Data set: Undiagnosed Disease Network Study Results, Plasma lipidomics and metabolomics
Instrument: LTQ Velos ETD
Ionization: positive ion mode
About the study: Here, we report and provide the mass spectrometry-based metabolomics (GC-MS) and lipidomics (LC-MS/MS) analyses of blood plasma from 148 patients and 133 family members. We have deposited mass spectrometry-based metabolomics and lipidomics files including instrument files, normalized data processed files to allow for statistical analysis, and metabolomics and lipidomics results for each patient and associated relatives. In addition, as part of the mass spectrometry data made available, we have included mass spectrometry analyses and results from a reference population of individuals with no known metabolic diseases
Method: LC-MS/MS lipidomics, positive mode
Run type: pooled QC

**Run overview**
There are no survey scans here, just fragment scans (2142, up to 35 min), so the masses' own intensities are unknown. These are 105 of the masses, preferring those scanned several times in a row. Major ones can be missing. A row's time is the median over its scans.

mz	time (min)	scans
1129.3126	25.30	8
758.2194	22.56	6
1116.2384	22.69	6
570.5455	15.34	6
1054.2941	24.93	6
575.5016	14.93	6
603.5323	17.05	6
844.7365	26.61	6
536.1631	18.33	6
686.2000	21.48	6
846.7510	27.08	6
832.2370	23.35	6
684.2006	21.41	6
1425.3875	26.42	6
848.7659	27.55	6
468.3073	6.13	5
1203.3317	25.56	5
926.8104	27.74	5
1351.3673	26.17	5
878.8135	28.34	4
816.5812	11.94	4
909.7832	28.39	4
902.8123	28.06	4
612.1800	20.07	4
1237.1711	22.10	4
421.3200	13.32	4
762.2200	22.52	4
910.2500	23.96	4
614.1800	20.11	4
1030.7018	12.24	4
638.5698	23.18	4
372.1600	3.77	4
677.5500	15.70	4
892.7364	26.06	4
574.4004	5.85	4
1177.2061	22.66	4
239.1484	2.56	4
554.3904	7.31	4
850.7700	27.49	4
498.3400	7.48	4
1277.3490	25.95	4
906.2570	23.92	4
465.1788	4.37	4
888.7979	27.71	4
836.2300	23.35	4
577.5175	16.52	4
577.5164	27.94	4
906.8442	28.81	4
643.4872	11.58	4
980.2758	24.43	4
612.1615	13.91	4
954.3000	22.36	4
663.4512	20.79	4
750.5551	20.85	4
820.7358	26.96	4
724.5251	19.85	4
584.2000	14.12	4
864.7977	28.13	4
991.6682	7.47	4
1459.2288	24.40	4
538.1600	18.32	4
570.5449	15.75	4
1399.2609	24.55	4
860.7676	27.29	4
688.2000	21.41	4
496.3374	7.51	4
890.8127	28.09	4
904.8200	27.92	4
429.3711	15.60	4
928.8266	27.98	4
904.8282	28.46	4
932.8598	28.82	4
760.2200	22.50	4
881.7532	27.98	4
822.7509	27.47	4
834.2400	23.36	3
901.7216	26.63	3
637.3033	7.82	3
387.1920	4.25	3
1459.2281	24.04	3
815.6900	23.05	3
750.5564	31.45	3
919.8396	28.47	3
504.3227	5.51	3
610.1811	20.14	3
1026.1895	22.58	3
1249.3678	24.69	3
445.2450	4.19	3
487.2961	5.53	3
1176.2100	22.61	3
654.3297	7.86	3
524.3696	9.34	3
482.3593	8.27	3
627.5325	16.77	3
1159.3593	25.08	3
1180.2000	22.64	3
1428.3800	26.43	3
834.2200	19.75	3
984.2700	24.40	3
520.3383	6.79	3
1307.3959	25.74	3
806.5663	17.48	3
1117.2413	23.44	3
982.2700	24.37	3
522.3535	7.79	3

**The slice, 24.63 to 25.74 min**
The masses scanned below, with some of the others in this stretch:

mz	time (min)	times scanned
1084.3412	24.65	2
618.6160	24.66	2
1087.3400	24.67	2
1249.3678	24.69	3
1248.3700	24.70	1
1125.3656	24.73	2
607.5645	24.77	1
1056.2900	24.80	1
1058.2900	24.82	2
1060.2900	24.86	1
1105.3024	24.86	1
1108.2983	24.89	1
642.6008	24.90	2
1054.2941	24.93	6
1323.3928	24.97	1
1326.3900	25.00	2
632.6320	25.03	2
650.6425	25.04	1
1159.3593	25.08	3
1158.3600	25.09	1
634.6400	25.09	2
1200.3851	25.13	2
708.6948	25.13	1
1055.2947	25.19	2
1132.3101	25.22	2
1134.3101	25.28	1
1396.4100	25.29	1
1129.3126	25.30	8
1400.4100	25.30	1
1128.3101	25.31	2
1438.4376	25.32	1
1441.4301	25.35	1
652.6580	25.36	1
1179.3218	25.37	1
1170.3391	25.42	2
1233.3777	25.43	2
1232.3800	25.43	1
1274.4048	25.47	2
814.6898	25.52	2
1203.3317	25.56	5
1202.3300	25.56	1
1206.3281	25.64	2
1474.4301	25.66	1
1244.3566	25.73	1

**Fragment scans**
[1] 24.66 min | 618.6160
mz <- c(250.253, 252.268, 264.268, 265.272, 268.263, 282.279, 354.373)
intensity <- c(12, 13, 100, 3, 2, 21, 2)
[M+H-H2O]+ of Cer 18:1;O2/23:0, C41H81NO3 (rule-based lipid annotation). Double-bond positions are not determined.
Peak formulas, by exact mass: 250.253 C17H32N+; 252.268 C17H34N+; 264.268 C18H34N+; 282.279 C18H36NO+

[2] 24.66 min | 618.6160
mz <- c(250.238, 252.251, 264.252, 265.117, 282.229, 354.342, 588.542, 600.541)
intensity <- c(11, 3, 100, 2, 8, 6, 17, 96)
The ion is C41H80NO2+. A better scan would help confirm this. Much of the strong signal is not assigned to this ion.

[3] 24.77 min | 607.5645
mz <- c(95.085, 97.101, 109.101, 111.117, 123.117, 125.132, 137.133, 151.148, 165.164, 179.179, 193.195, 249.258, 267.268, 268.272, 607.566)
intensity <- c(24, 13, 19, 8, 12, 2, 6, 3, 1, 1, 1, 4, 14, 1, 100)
The ion is C39H75O4+. Class: Glycerolipids.
Peak formulas, by exact mass: 95.085 C7H11+; 97.101 C7H13+; 109.101 C8H13+; 111.117 C8H15+; 123.117 C9H15+; 125.132 C9H17+; 137.133 C10H17+; 151.148 C11H19+; 165.164 C12H21+; 179.179 C13H23+; 193.195 C14H25+; 249.258 C18H33+; 267.268 C18H35O+; 607.566 C39H75O4+ (precursor)

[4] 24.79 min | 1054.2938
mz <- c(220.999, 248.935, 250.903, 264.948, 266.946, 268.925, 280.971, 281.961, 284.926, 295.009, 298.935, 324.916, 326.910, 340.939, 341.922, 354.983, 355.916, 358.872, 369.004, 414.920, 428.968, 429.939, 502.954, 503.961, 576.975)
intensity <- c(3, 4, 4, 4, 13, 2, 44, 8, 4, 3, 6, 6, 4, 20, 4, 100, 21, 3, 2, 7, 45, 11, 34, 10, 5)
Reads as siloxane background ion. A better scan would help confirm this.

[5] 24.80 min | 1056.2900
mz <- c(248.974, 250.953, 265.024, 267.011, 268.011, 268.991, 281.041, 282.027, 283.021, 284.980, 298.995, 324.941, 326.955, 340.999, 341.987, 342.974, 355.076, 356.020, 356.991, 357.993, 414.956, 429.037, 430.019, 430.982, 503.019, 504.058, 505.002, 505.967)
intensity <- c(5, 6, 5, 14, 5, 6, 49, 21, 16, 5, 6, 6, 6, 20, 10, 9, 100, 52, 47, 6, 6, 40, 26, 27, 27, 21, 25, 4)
Reads as siloxane background ion. A better scan would help confirm this.

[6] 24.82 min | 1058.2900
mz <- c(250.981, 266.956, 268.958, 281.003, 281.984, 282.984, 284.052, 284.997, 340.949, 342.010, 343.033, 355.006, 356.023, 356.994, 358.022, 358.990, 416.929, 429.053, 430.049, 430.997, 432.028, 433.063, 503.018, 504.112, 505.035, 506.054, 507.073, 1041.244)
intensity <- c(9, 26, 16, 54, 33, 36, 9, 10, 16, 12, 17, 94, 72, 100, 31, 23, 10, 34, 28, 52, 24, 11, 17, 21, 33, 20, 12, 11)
Reads as siloxane background ion. A better scan would help confirm this.

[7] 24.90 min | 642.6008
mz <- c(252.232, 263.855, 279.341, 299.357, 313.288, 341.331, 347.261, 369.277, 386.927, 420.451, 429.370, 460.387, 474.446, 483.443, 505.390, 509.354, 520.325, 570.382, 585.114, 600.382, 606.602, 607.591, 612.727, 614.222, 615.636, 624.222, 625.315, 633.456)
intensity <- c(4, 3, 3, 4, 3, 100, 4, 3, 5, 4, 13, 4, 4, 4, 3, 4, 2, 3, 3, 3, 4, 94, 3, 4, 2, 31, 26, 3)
Ion formula probably C39H80NO5+.

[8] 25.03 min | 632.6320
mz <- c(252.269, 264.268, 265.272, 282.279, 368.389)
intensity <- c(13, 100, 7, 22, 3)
The fragments point to ceramide: Cer 18:1;O2/24:0, C42H83NO3, [M+H-H2O]+.
Peak formulas, by exact mass: 252.269 C17H34N+; 264.268 C18H34N+; 282.279 C18H36NO+

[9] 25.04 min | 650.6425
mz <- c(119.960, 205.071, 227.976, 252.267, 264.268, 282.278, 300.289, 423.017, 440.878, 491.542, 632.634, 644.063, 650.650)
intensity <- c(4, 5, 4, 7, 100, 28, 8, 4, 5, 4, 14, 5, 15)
Comes out with scan 8, and the two masses fit one molecule, C42H83NO3, as [M+H-H2O]+ there and [M+H]+ here. [M+H]+ of Cer 18:1;O2/24:0, C42H83NO3 (rule-based lipid annotation). Double-bond positions are not determined.
Peak formulas, by exact mass: 252.267 C17H34N+; 264.268 C18H34N+; 282.278 C18H36NO+; 300.289 C18H38NO2+; 632.634 C42H82NO2+; 650.650 C42H84NO3+ (precursor)

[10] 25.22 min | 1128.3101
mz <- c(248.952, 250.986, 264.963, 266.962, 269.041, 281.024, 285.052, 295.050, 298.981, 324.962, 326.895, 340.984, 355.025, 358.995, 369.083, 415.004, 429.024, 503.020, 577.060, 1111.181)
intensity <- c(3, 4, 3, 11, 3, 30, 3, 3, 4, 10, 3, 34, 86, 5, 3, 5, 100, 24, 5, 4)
Reads as siloxane background ion. A better scan would help confirm this.

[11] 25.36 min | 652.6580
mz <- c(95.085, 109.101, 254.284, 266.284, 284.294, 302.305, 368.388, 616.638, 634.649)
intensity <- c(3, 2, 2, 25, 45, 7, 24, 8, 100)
Cer 42:0;O2, C42H85NO3, [M+H]+ (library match). Sum composition; the individual chains are not resolved. Compound class: ceramide.
Peak formulas, by exact mass: 95.085 C7H11+; 109.101 C8H13+; 254.284 C17H36N+; 266.284 C18H36N+; 284.294 C18H38NO+; 302.305 C18H40NO2+; 368.388 C24H50NO+; 616.638 C42H82NO+; 634.649 C42H84NO2+

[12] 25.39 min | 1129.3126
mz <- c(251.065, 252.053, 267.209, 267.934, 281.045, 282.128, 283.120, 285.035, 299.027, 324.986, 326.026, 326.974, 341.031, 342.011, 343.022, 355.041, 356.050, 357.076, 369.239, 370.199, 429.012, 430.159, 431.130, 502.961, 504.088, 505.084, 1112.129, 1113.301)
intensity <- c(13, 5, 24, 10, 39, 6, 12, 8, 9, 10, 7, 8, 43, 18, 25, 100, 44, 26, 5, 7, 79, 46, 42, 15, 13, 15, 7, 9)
Reads as siloxane background ion. A better scan would help confirm this.

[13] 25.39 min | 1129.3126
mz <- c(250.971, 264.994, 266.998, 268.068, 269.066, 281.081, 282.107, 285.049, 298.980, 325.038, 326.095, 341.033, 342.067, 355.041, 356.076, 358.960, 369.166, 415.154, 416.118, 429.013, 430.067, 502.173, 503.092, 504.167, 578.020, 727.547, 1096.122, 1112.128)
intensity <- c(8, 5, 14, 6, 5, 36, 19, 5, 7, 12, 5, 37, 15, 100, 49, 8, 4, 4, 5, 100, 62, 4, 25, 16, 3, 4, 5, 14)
Reads as siloxane background ion. A better scan would help confirm this.

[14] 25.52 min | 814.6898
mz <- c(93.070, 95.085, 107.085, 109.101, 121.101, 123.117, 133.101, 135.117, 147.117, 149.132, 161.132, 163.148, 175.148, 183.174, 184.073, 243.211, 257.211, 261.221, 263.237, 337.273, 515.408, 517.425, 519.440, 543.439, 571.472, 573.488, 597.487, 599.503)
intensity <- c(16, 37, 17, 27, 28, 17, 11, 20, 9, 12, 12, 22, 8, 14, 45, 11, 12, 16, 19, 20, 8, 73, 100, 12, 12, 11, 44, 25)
triacylglycerol; TG 48:5; C51H88O6; [M+NH4]+.
Peak formulas, by exact mass: 93.070 C7H9+; 95.085 C7H11+; 107.085 C8H11+; 109.101 C8H13+; 121.101 C9H13+; 123.117 C9H15+; 133.101 C10H13+; 135.117 C10H15+; 147.117 C11H15+; 149.132 C11H17+; 161.132 C12H17+; 163.148 C12H19+; 175.148 C13H19+; 183.174 C12H23O+; 243.211 C18H27+; 257.211 C15H29O3+; 261.221 C18H29O+; 263.237 C18H31O+; 337.273 C21H37O3+; 515.408 C33H55O4+; 517.425 C33H57O4+; 519.440 C33H59O4+; 543.439 C35H59O4+; 571.472 C37H63O4+; 573.488 C37H65O4+; 597.487 C39H65O4+; 599.503 C39H67O4+

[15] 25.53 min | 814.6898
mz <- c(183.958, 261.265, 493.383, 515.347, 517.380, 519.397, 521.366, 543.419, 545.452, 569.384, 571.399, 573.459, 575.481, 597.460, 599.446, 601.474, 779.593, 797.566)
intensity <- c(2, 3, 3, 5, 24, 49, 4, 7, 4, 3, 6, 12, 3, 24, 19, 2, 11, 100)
Ion formula probably C51H92NO6+. Much of the strong signal is not assigned to this ion.

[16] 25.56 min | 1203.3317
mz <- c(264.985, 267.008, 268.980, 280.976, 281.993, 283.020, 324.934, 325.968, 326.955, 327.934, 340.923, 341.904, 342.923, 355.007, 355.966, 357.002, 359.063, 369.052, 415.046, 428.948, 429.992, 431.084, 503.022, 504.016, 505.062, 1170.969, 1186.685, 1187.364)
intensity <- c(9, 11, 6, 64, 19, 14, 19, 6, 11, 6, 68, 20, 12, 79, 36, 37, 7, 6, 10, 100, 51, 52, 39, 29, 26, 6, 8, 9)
Reads as siloxane background ion. A better scan would help confirm this.

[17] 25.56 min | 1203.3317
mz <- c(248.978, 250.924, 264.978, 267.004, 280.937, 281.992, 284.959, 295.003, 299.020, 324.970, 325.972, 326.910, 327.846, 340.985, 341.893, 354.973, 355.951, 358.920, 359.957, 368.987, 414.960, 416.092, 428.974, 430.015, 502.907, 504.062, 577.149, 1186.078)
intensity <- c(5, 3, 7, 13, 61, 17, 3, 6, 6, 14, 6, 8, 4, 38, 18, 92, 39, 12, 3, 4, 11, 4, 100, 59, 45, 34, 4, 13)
Reads as siloxane background ion. A better scan would help confirm this.

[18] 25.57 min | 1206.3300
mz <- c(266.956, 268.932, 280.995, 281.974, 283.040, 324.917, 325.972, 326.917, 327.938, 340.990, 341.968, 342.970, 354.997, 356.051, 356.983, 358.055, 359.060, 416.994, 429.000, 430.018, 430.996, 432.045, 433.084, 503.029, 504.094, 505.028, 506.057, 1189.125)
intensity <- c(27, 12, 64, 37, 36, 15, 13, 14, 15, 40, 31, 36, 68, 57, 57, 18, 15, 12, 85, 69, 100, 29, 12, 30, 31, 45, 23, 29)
Reads as siloxane background ion. A better scan would help confirm this.

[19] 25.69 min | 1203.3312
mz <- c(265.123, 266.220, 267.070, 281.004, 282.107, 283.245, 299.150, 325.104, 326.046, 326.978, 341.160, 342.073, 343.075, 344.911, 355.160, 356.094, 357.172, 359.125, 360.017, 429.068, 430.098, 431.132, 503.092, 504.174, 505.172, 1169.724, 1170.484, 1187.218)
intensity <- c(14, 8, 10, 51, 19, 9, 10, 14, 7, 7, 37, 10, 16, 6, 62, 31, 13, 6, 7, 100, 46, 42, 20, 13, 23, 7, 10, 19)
Reads as siloxane background ion. A better scan would help confirm this.

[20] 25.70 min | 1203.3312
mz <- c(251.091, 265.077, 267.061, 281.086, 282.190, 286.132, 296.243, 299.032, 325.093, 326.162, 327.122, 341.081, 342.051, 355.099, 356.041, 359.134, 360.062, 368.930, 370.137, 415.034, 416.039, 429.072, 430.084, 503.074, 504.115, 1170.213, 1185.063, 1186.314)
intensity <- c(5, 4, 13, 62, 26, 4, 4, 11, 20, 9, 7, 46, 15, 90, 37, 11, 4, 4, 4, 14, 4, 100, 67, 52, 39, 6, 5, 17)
Reads as siloxane background ion. A better scan would help confirm this.

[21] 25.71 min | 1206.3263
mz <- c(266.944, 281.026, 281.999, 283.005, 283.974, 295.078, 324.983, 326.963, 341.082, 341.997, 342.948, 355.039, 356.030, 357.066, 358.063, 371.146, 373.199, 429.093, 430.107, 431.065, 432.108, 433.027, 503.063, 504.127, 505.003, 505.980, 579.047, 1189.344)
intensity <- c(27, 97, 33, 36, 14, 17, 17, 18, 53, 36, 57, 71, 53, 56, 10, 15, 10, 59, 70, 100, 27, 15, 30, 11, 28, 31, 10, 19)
Reads as siloxane background ion. A better scan would help confirm this.

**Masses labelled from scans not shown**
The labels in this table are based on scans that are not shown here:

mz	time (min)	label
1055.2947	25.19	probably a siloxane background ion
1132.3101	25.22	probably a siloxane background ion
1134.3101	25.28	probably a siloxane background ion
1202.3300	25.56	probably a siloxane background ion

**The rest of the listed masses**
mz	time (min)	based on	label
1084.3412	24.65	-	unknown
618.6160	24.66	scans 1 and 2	Cer 18:1;O2/23:0, C41H81NO3 [M+H-H2O]+
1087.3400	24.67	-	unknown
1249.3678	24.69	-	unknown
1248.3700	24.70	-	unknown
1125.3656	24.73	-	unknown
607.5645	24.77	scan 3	C39H75O4+
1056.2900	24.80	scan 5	probably a siloxane background ion
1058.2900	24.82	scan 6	probably a siloxane background ion
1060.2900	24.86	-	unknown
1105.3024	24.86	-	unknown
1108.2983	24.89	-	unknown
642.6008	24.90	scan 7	tentatively C39H80NO5+
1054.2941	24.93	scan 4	probably a siloxane background ion
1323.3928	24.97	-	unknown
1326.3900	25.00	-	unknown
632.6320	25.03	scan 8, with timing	probably [M+H-H2O]+ of the molecule that gives 650.6425 (Cer 18:1;O2/24:0)
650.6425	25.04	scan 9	Cer 18:1;O2/24:0, C42H83NO3 [M+H]+
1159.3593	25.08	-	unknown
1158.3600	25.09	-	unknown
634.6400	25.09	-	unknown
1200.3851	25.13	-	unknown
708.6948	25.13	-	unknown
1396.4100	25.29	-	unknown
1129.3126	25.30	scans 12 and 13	probably a siloxane background ion
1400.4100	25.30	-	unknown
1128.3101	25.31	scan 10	probably a siloxane background ion
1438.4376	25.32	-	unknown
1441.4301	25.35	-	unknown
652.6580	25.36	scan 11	putatively Cer 42:0;O2, C42H85NO3 [M+H]+
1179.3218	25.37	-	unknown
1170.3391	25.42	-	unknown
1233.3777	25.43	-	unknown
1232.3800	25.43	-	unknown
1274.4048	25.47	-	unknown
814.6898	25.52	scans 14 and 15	TG 48:5, C51H88O6 [M+NH4]+
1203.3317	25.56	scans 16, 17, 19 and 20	probably a siloxane background ion
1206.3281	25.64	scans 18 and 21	probably a siloxane background ion
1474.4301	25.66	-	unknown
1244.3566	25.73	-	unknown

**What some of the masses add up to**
- At 25.04 min, 2 masses probably come from one molecule, Cer 18:1;O2/24:0 (C42H83NO3): 650.6425 [M+H]+ and 632.6320 [M+H-H2O]+.